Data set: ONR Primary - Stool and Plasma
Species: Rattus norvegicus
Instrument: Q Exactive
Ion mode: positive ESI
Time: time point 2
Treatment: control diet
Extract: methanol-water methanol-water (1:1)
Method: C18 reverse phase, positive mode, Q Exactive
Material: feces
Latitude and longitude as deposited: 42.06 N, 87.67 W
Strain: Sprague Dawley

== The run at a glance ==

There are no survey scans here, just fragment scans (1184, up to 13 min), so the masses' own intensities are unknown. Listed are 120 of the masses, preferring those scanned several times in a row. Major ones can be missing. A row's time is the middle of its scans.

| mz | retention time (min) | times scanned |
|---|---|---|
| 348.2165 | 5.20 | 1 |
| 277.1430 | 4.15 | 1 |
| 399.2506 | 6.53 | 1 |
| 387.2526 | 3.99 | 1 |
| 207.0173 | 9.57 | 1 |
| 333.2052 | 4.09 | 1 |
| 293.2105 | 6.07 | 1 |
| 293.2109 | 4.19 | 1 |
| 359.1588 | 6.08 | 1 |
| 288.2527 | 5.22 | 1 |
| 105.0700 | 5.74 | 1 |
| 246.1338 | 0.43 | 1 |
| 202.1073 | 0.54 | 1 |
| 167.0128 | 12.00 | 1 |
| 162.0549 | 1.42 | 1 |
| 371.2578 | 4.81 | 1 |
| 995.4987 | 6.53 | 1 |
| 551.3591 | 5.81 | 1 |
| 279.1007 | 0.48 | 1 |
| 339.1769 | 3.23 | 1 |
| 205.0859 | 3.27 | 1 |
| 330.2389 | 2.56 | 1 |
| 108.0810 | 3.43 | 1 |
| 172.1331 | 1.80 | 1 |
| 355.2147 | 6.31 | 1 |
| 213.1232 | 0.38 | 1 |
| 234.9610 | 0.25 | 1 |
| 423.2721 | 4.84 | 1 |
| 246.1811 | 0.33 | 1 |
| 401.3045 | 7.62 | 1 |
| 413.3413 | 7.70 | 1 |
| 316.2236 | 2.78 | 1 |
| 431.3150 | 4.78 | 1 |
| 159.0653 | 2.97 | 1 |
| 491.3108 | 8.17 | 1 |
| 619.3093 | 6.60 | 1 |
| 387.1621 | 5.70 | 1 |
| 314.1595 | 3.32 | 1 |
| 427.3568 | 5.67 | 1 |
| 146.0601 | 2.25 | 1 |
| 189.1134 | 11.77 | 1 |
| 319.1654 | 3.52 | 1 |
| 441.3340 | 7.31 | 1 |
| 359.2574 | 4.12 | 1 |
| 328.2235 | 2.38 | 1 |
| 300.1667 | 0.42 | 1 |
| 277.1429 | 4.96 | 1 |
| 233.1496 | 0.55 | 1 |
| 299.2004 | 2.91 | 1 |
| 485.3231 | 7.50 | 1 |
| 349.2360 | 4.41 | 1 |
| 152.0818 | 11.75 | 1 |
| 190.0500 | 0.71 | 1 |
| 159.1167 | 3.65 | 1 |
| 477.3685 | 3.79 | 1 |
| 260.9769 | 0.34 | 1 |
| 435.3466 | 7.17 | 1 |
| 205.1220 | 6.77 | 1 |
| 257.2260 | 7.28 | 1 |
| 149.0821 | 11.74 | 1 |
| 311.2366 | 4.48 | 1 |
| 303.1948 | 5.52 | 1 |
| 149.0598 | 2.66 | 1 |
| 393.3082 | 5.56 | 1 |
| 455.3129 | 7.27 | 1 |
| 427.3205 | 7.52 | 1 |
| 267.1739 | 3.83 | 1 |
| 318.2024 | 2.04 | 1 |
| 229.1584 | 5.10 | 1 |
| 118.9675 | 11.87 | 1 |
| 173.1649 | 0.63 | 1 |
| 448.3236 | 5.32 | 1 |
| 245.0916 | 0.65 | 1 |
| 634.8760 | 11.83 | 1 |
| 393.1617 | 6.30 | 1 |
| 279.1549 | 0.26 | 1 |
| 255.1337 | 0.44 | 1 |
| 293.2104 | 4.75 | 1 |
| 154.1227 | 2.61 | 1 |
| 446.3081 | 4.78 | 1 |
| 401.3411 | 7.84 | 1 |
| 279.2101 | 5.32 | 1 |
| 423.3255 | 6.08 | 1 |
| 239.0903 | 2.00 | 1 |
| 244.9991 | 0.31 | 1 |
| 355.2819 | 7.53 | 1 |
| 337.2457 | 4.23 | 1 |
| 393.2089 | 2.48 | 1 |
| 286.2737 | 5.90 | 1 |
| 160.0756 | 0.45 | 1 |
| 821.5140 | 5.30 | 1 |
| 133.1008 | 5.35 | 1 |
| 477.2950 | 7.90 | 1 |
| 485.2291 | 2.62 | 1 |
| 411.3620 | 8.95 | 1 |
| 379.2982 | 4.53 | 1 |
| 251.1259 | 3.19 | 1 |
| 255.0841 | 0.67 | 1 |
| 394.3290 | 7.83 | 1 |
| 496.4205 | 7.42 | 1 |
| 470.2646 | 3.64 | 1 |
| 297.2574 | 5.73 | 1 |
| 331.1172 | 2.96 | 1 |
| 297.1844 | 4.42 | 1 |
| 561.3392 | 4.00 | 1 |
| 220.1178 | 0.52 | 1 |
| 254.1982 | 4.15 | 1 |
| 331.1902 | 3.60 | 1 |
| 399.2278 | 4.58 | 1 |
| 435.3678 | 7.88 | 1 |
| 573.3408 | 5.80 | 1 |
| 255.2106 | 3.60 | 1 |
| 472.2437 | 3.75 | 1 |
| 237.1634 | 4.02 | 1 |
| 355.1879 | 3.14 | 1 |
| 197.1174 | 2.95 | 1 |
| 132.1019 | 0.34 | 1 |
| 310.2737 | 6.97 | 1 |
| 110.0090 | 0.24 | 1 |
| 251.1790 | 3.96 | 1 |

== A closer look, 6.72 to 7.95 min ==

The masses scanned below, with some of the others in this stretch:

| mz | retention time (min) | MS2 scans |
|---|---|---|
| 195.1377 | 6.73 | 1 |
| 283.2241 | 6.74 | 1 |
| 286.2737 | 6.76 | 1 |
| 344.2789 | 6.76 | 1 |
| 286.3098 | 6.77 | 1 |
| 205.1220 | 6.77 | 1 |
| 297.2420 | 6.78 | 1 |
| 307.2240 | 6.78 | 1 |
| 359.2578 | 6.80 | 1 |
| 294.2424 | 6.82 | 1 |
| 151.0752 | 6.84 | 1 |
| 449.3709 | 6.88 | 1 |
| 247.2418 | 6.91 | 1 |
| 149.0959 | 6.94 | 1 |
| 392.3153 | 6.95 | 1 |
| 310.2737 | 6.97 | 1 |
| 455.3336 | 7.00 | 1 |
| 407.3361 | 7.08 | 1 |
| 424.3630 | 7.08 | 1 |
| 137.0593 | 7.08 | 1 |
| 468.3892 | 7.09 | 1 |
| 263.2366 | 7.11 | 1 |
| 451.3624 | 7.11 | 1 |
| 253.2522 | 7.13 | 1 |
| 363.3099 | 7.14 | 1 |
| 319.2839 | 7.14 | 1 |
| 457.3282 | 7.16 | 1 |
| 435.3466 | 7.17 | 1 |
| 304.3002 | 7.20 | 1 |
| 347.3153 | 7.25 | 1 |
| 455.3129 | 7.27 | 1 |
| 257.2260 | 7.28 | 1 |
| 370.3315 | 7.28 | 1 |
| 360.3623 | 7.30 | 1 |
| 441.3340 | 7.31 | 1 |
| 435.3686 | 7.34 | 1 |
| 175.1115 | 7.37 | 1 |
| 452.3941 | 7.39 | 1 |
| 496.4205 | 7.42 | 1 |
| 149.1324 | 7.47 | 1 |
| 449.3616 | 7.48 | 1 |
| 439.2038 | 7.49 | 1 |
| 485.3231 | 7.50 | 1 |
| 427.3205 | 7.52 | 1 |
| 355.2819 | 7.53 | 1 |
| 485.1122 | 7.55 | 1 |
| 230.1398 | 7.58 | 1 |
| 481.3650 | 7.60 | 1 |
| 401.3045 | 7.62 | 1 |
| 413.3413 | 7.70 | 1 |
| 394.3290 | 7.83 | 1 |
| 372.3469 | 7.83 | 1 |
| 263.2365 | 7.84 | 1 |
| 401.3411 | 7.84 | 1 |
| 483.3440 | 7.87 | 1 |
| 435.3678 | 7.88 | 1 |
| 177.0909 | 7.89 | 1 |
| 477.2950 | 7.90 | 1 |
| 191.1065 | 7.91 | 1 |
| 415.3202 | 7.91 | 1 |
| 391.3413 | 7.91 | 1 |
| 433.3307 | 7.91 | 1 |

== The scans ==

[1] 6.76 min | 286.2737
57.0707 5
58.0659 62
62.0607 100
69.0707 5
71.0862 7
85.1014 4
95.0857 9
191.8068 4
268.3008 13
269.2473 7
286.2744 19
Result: Level 3: NAE 15:0 | C17H35NO2 | [M+H]+.
Peaks: 57.0707: C4H9+ | 58.0659: C3H8N+ | 62.0607: C2H8NO+ | 69.0707: C5H9+ | 71.0862: C5H11+ | 85.1014: C6H13+ | 95.0857: C7H11+ | 269.2473: C17H33O2+ | 286.2744: C17H36NO2+ precursor

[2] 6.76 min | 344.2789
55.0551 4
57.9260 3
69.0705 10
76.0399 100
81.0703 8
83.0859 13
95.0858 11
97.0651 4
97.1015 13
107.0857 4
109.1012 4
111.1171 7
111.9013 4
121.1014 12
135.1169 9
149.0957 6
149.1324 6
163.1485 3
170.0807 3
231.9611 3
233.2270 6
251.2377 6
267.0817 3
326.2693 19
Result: The ion is C19H38NO4+. Likely class: Carboxylic acids and derivatives.
Peaks: 69.0705: C5H9+ | 76.0399: C2H6NO2+ | 81.0703: C6H9+ | 83.0859: C6H11+ | 95.0858: C7H11+ | 97.0651: C6H9O+ | 97.1015: C7H13+ | 109.1012: C8H13+ | 111.1171: C8H15+ | 121.1014: C9H13+ | 135.1169: C10H15+ | 149.0957: C10H13O+ | 149.1324: C11H17+ | 233.2270: C17H29+ | 251.2377: C17H31O+ | 326.2693: C19H36NO3+

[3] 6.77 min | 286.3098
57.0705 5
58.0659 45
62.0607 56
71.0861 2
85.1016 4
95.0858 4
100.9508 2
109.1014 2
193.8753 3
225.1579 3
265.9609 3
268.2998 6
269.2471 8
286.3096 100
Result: Ion C18H40NO+, likely [M+H]+ of C18H39NO; structure open.
Peaks: 57.0705: C4H9+ | 58.0659: C3H8N+ | 62.0607: C2H8NO+ | 71.0861: C5H11+ | 85.1016: C6H13+ | 95.0858: C7H11+ | 109.1014: C8H13+ | 268.2998: C18H38N+ | 286.3096: C18H40NO+ precursor

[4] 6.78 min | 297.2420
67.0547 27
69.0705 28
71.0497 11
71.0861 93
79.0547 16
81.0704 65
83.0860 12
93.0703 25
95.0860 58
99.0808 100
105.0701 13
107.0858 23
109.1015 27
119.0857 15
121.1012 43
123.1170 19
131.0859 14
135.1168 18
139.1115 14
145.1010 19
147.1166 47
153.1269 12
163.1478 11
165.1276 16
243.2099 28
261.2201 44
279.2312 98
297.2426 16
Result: The ion is C18H33O3+.
Peaks: 67.0547: C5H7+ | 69.0705: C5H9+ | 71.0497: C4H7O+ | 71.0861: C5H11+ | 79.0547: C6H7+ | 81.0704: C6H9+ | 83.0860: C6H11+ | 93.0703: C7H9+ | 95.0860: C7H11+ | 99.0808: C6H11O+ | 105.0701: C8H9+ | 107.0858: C8H11+ | 109.1015: C8H13+ | 119.0857: C9H11+ | 121.1012: C9H13+ | 123.1170: C9H15+ | 131.0859: C10H11+ | 135.1168: C10H15+ | 139.1115: C9H15O+ | 145.1010: C11H13+ | 147.1166: C11H15+ | 153.1269: C10H17O+ | 163.1478: C12H19+ | 165.1276: C11H17O+ | 279.2312: C18H31O2+ | 297.2426: C18H33O3+ precursor

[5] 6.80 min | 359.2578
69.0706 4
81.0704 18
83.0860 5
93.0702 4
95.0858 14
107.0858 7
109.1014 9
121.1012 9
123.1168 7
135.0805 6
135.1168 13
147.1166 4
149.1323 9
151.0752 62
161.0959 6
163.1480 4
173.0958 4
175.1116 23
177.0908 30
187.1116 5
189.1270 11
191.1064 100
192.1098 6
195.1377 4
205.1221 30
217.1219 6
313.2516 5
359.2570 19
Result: The ion is C23H35O3+.
Peaks: 69.0706: C5H9+ | 81.0704: C6H9+ | 83.0860: C6H11+ | 95.0858: C7H11+ | 107.0858: C8H11+ | 109.1014: C8H13+ | 121.1012: C9H13+ | 123.1168: C9H15+ | 135.0805: C9H11O+ | 135.1168: C10H15+ | 149.1323: C11H17+ | 151.0752: C9H11O2+ | 161.0959: C11H13O+ | 163.1480: C12H19+ | 173.0958: C12H13O+ | 175.1116: C12H15O+ | 177.0908: C11H13O2+ | 187.1116: C13H15O+ | 189.1270: C13H17O+ | 191.1064: C12H15O2+ | 195.1377: C12H19O2+ | 205.1221: C13H17O2+ | 217.1219: C14H17O2+ | 359.2570: C23H35O3+ precursor

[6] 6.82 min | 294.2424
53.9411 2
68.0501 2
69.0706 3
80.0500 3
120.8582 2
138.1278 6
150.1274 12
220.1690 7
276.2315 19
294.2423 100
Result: Ion C18H32NO2+, likely [M+H]+ of C18H31NO2; structure open.
Peaks: 68.0501: C4H6N+ | 69.0706: C5H9+ | 80.0500: C5H6N+ | 138.1278: C9H16N+ | 150.1274: C10H16N+ | 220.1690: C14H22NO+ | 276.2315: C18H30NO+ | 294.2423: C18H32NO2+ precursor

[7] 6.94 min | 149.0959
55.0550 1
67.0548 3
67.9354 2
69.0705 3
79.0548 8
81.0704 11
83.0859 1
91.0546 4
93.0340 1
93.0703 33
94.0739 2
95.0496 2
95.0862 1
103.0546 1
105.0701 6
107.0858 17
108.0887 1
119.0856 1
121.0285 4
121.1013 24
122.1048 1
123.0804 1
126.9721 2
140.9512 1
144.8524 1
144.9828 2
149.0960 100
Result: The ion is C10H13O+.
Peaks: 67.0548: C5H7+ | 69.0705: C5H9+ | 79.0548: C6H7+ | 81.0704: C6H9+ | 91.0546: C7H7+ | 93.0703: C7H9+ | 95.0496: C6H7O+ | 95.0862: C7H11+ | 105.0701: C8H9+ | 107.0858: C8H11+ | 121.1013: C9H13+ | 123.0804: C8H11O+ | 149.0960: C10H13O+ precursor

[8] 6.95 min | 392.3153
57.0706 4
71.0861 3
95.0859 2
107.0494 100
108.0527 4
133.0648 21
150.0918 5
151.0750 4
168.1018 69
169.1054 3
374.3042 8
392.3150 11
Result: Ion C24H42NO3+, likely [M+H]+ of C24H41NO3; structure open.
Peaks: 107.0494: C7H7O+ | 133.0648: C9H9O+ | 150.0918: C9H12NO+ | 151.0750: C9H11O2+ | 168.1018: C9H14NO2+ | 392.3150: C24H42NO3+ precursor
Candidates for C24H41NO3 [M+H]+, with the chance of each: 0.16 CCCCCCCCCCCCCCC(=O)NC(CO)Cc1ccc(O)cc1 (in silico) | 0.84 something else

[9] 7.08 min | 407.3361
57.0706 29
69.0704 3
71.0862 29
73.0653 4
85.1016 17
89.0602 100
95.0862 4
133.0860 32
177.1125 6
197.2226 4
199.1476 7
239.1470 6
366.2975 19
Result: Tentative: Laureth-5 (C22H46O6, [M+H]+), C(CC)CCCCCCCCCOCCOCCOCCOCCOCCO, or a close isomer. Chain isomers are possible.
Peaks: 57.0706: C4H9+ | 69.0704: C5H9+ | 71.0862: C5H11+ | 73.0653: C4H9O+ | 85.1016: C6H13+

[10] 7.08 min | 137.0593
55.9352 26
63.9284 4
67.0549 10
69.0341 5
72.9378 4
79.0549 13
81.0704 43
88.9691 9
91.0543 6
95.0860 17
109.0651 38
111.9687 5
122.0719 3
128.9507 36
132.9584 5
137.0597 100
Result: The ion is C8H9O2+.
Peaks: 67.0549: C5H7+ | 69.0341: C4H5O+ | 79.0549: C6H7+ | 81.0704: C6H9+ | 91.0543: C7H7+ | 109.0651: C7H9O+ | 137.0597: C8H9O2+ precursor

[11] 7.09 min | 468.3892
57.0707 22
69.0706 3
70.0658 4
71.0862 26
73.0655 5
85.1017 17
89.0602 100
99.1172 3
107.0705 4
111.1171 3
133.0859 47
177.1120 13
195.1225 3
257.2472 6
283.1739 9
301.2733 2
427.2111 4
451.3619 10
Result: Tentatively Hexaethylene glycol monododecyl ether, CCCCCCCCCCCCOCCOCCOCCOCCOCCOCCO or a related isomer (C24H50O7, [M+NH4]+).
Peaks: 57.0707: C4H9+ | 71.0862: C5H11+ | 73.0655: C4H9O+ | 85.1017: C6H13+ | 257.2472: C16H33O2+ | 451.3619: C24H51O7+
Candidates for C24H50O7 [M+NH4]+, with the chance of each: 0.44 Hexaethylene glycol monododecyl ether, CCCCCCCCCCCCOCCOCCOCCOCCOCCOCCO | 0.56 something else

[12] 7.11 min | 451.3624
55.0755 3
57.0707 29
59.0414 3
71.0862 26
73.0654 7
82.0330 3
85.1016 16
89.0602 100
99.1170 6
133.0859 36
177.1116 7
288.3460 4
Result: Appears at about the same time as scan 11, and the two masses fit one molecule, C24H50O7, as [M+NH4]+ there and [M+H]+ here. That would make the ion C24H51O7+.
Peaks: 57.0707: C4H9+ | 71.0862: C5H11+ | 73.0654: C4H9O+ | 85.1016: C6H13+ | 99.1170: C7H15+

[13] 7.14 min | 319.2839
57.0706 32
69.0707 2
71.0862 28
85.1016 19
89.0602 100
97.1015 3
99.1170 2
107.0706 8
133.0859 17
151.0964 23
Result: Ion C18H39O4+, likely [M+H]+ of C18H38O4; structure open.
Peaks: 57.0706: C4H9+ | 71.0862: C5H11+ | 85.1016: C6H13+ | 107.0706: C4H11O3+ | 151.0964: C6H15O4+

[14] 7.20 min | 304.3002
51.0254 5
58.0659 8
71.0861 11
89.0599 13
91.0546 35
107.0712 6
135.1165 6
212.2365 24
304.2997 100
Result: [M]+ of C21H38N: Benzododecinium, CCCCCCCCCCCC[N+](C)(C)Cc1ccccc1, or an isomer much like it.
Peaks: 58.0659: C3H8N+ | 71.0861: C5H11+ | 91.0546: C7H7+ | 135.1165: C10H15+ | 212.2365: C14H30N+ | 304.2997: C21H38N+ precursor

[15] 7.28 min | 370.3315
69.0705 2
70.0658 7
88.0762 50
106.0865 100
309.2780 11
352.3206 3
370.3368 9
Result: C22H43NO3, [M+H]+: FA 18:1 amide of diethanolamine or an isomer (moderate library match). The chain is known only by its carbons and double bonds.
Peaks: 70.0658: C4H8N+ | 88.0762: C4H10NO+ | 106.0865: C4H12NO2+ | 309.2780: C20H37O2+ | 352.3206: C22H42NO2+

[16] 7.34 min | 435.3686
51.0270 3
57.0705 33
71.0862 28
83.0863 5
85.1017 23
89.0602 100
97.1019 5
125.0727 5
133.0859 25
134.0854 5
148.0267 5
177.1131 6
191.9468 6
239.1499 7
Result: Ion C24H51O6+, likely [M+H]+ of C24H50O6; structure open. Likely class: Organooxygen compounds.
Peaks: 57.0705: C4H9+ | 71.0862: C5H11+ | 83.0863: C6H11+ | 85.1017: C6H13+ | 97.1019: C7H13+ | 239.1499: C10H23O6+

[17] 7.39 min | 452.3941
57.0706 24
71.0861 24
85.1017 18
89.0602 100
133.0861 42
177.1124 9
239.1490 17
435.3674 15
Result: Appears at about the same time as scan 16, and the two masses fit one molecule, C24H50O6, as [M+H]+ there and [M+NH4]+ here. Tentatively CCCCCCCCCCCCCCOCCOCCOCCOCCOCCO or a related isomer (C24H50O6, [M+NH4]+).
Peaks: 57.0706: C4H9+ | 71.0861: C5H11+ | 85.1017: C6H13+ | 239.1490: C10H23O6+ | 435.3674: C24H51O6+
Candidates for C24H50O6 [M+NH4]+, with the chance of each: 0.45 CCCCCCCCCCCCCCOCCOCCOCCOCCOCCO | 0.55 something else

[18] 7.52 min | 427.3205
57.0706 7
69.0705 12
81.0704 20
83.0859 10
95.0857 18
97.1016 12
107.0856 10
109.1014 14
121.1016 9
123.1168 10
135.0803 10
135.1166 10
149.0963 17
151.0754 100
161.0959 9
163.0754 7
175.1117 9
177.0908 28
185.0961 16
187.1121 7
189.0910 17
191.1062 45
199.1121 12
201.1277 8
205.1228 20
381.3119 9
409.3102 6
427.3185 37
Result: The ion is C28H43O3+.
Peaks: 57.0706: C4H9+ | 69.0705: C5H9+ | 81.0704: C6H9+ | 83.0859: C6H11+ | 95.0857: C7H11+ | 97.1016: C7H13+ | 107.0856: C8H11+ | 109.1014: C8H13+ | 121.1016: C9H13+ | 123.1168: C9H15+ | 135.0803: C9H11O+ | 135.1166: C10H15+ | 149.0963: C10H13O+ | 151.0754: C9H11O2+ | 161.0959: C11H13O+ | 163.0754: C10H11O2+ | 175.1117: C12H15O+ | 177.0908: C11H13O2+ | 185.0961: C13H13O+ | 187.1121: C13H15O+ | 189.0910: C12H13O2+ | 191.1062: C12H15O2+ | 199.1121: C14H15O+ | 201.1277: C14H17O+ | 205.1228: C13H17O2+ | 409.3102: C28H41O2+ | 427.3185: C28H43O3+ precursor

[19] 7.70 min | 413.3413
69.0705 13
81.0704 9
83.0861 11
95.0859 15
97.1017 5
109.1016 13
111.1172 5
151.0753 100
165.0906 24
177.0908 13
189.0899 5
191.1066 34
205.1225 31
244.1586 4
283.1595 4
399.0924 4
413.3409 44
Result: The ion is C28H45O2+. Likely class: Prenol lipids.
Peaks: 69.0705: C5H9+ | 81.0704: C6H9+ | 83.0861: C6H11+ | 95.0859: C7H11+ | 97.1017: C7H13+ | 109.1016: C8H13+ | 111.1172: C8H15+ | 151.0753: C9H11O2+ | 165.0906: C10H13O2+ | 177.0908: C11H13O2+ | 191.1066: C12H15O2+ | 205.1225: C13H17O2+ | 413.3409: C28H45O2+ precursor

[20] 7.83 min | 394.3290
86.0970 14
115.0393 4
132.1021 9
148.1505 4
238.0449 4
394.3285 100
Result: Likely N,N-bis(2-hydroxyethyl)octadecanamide, CCCCCCCCCCCCCCCCCC(=O)N(CCO)CCO or a close isomer (C22H45NO3, [M+Na]+). Likely class: Fatty Acyls. Another ion of the same compound would help confirm this.
Peaks: 86.0970: C5H12N+ | 115.0393: C5H7O3+ | 132.1021: C6H14NO2+ | 394.3285: C22H45NNaO3+ precursor

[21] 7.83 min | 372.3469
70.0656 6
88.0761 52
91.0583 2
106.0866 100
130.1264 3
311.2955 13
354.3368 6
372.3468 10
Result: Appears at about the same time as scan 20, and the two masses fit one molecule, C22H45NO3, as [M+Na]+ there and [M+H]+ here. Likely N,N-bis(2-hydroxyethyl)octadecanamide, CCCCCCCCCCCCCCCCCC(=O)N(CCO)CCO or a close isomer (C22H45NO3, [M+H]+). Likely class: Fatty Acyls.
Peaks: 70.0656: C4H8N+ | 88.0761: C4H10NO+ | 106.0866: C4H12NO2+ | 311.2955: C20H39O2+ | 354.3368: C22H44NO2+ | 372.3468: C22H46NO3+ precursor

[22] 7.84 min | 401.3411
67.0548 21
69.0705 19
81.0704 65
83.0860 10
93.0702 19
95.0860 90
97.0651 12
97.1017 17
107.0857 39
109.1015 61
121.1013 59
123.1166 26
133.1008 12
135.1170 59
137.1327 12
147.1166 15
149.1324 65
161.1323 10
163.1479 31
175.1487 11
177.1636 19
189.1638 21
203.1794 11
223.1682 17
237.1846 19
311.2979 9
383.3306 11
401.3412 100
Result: Level 3: related to the [M+H-H2O]+ ion of Lithocholic acid, CC(CCC(=O)O)C1CCC2C3CCC4CC(O)CCC4(C)C3CCC12C, with +C3H6 (+42.0470 Da). That gives C27H45O2+. The link is tentative.
Peaks: 67.0548: C5H7+ | 69.0705: C5H9+ | 81.0704: C6H9+ | 83.0860: C6H11+ | 93.0702: C7H9+ | 95.0860: C7H11+ | 97.1017: C7H13+ | 107.0857: C8H11+ | 109.1015: C8H13+ | 121.1013: C9H13+ | 123.1166: C9H15+ | 133.1008: C10H13+ | 135.1170: C10H15+ | 137.1327: C10H17+ | 147.1166: C11H15+ | 149.1324: C11H17+ | 161.1323: C12H17+ | 163.1479: C12H19+ | 175.1487: C13H19+ | 177.1636: C13H21+ | 189.1638: C14H21+ | 203.1794: C15H23+ | 237.1846: C15H25O2+ | 383.3306: C27H43O+ | 401.3412: C27H45O2+ precursor

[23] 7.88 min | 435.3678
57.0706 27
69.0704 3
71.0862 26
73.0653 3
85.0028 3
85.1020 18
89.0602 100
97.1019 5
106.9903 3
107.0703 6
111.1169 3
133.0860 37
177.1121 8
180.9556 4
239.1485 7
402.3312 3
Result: Ion C24H51O6+, likely [M+H]+ of C24H50O6; structure open.
Peaks: 57.0706: C4H9+ | 71.0862: C5H11+ | 85.1020: C6H13+ | 97.1019: C7H13+ | 107.0703: C4H11O3+ | 239.1485: C10H23O6+

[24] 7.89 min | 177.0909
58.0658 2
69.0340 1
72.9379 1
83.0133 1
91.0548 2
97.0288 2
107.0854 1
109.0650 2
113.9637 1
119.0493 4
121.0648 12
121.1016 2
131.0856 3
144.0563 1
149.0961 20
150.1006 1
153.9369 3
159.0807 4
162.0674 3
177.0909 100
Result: The ion is C11H13O2+.
Peaks: 69.0340: C4H5O+ | 83.0133: C4H3O2+ | 91.0548: C7H7+ | 97.0288: C5H5O2+ | 107.0854: C8H11+ | 109.0650: C7H9O+ | 119.0493: C8H7O+ | 121.0648: C8H9O+ | 121.1016: C9H13+ | 131.0856: C10H11+ | 149.0961: C10H13O+ | 159.0807: C11H11O+ | 162.0674: C10H10O2+• | 177.0909: C11H13O2+ precursor

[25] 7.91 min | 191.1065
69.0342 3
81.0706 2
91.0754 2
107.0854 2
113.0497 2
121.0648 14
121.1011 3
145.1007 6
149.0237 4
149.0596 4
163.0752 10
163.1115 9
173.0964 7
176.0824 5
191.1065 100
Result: The ion is C12H15O2+.
Peaks: 69.0342: C4H5O+ | 81.0706: C6H9+ | 91.0754: C4H11O2+ | 107.0854: C8H11+ | 121.0648: C8H9O+ | 121.1011: C9H13+ | 145.1007: C11H13+ | 149.0596: C9H9O2+ | 163.0752: C10H11O2+ | 163.1115: C11H15O+ | 173.0964: C12H13O+ | 176.0824: C11H12O2+• | 191.1065: C12H15O2+ precursor

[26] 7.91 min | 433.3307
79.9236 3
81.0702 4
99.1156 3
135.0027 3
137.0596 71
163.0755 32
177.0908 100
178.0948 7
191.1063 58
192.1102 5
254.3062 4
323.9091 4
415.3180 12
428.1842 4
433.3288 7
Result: The ion is C27H45O4+. Likely class: Prenol lipids.
Peaks: 81.0702: C6H9+ | 137.0596: C8H9O2+ | 163.0755: C10H11O2+ | 177.0908: C11H13O2+ | 191.1063: C12H15O2+ | 433.3288: C27H45O4+ precursor

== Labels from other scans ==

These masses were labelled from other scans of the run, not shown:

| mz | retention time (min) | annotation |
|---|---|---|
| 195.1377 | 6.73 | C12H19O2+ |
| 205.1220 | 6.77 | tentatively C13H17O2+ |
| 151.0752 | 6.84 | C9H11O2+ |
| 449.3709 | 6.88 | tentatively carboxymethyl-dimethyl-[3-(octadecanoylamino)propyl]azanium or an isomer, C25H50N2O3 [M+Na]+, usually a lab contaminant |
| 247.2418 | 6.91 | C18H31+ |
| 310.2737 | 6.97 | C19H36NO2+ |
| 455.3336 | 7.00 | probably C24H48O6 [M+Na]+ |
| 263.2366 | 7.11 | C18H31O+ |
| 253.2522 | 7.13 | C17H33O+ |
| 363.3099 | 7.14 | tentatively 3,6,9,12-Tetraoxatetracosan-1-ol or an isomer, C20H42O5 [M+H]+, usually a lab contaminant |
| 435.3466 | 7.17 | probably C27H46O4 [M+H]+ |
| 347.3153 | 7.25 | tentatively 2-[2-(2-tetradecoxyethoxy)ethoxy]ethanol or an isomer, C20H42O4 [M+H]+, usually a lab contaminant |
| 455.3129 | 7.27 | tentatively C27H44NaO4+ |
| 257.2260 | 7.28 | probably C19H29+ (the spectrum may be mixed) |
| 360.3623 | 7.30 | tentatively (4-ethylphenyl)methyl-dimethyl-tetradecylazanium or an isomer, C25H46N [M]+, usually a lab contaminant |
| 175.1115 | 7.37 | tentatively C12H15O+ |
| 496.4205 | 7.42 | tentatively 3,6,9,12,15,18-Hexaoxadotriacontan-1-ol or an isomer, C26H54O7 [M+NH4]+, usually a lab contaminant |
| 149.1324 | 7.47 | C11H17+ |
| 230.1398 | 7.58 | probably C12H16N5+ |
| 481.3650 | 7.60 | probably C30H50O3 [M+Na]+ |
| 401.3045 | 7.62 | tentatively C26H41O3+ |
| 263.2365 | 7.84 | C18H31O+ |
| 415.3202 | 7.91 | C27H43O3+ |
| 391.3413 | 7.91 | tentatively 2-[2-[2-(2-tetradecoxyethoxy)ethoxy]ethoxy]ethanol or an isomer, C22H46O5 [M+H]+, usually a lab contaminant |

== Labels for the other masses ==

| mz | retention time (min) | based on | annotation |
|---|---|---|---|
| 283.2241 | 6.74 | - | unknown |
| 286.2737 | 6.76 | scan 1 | NAE 15:0, C17H35NO2 [M+H]+ |
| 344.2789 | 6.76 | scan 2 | C19H38NO4+ |
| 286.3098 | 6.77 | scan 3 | probably C18H39NO [M+H]+ |
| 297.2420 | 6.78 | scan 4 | C18H33O3+ |
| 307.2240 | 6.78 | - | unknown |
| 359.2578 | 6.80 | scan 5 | C23H35O3+ |
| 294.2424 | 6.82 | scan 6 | probably C18H31NO2 [M+H]+ |
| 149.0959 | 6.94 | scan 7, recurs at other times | C10H13O+ (perhaps background, or a peak's tail) |
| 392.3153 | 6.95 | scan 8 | probably C24H41NO3 [M+H]+ |
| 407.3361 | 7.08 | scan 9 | tentatively Laureth-5 or an isomer, C22H46O6 [M+H]+, usually a lab contaminant |
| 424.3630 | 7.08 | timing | probably [M+NH4]+ of the molecule that gives 407.3361 (tentatively Laureth-5 or an isomer), usually a lab contaminant |
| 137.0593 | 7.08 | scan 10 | C8H9O2+ |
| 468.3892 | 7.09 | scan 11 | tentatively Hexaethylene glycol monododecyl ether or an isomer, C24H50O7 [M+NH4]+, usually a lab contaminant |
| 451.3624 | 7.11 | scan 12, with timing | probably [M+H]+ of the molecule that gives 468.3892 (tentatively Hexaethylene glycol monododecyl ether or an isomer), usually a lab contaminant |
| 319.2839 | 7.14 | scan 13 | probably C18H38O4 [M+H]+ |
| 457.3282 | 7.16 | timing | probably [M+Na]+ of the molecule that gives 435.3466 (C27H46O4) |
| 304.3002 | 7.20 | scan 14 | Benzododecinium or an isomer, C21H38N [M]+, usually a lab contaminant |
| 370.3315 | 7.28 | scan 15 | tentatively FA 18:1 amide of diethanolamine or an isomer, C22H43NO3 [M+H]+, usually a lab contaminant |
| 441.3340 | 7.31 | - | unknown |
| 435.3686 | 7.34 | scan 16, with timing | probably [M+H]+ of the molecule that gives 452.3941 (tentatively CCCCCCCCCCCCCCOCCOCCOCCOCCOCCO or an isomer), usually a lab contaminant |
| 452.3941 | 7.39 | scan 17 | tentatively CCCCCCCCCCCCCCOCCOCCOCCOCCOCCO or an isomer, C24H50O6 [M+NH4]+, usually a lab contaminant |
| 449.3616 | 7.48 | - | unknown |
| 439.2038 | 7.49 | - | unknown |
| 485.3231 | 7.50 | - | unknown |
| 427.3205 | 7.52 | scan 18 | C28H43O3+ |
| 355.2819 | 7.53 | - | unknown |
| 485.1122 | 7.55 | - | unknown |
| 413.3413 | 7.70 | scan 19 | C28H45O2+ |
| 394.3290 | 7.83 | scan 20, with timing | probably [M+Na]+ of the molecule that gives 372.3469 (likely N,N-bis(2-hydroxyethyl)octadecanamide or an isomer), usually a lab contaminant |
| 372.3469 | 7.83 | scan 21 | likely N,N-bis(2-hydroxyethyl)octadecanamide or an isomer, C22H45NO3 [M+H]+, usually a lab contaminant |
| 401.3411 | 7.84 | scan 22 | C27H45O2+ |
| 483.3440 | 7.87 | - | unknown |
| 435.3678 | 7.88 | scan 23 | probably C24H50O6 [M+H]+ |
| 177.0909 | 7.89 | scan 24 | C11H13O2+ |
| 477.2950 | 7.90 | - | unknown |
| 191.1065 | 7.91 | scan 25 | C12H15O2+ |
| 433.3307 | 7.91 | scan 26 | C27H45O4+ |

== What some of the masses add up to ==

- At 7.08 min, 2 masses probably come from one molecule, tentatively Laureth-5 or an isomer (C22H46O6), usually a lab contaminant: 407.3361 [M+H]+ and 424.3630 [M+NH4]+.
- At 7.09 min, 2 masses probably come from one molecule, tentatively Hexaethylene glycol monododecyl ether or an isomer (C24H50O7), usually a lab contaminant: 468.3892 [M+NH4]+ and 451.3624 [M+H]+.
- At 7.17 min, 2 masses probably come from one molecule, C27H46O4: 435.3466 [M+H]+ and 457.3282 [M+Na]+.
- At 7.39 min, 2 masses probably come from one molecule, tentatively CCCCCCCCCCCCCCOCCOCCOCCOCCOCCO or an isomer (C24H50O6), usually a lab contaminant: 452.3941 [M+NH4]+ and 435.3686 [M+H]+.
- At 7.83 min, 2 masses probably come from one molecule, likely N,N-bis(2-hydroxyethyl)octadecanamide or an isomer (C22H45NO3), usually a lab contaminant: 372.3469 [M+H]+ and 394.3290 [M+Na]+.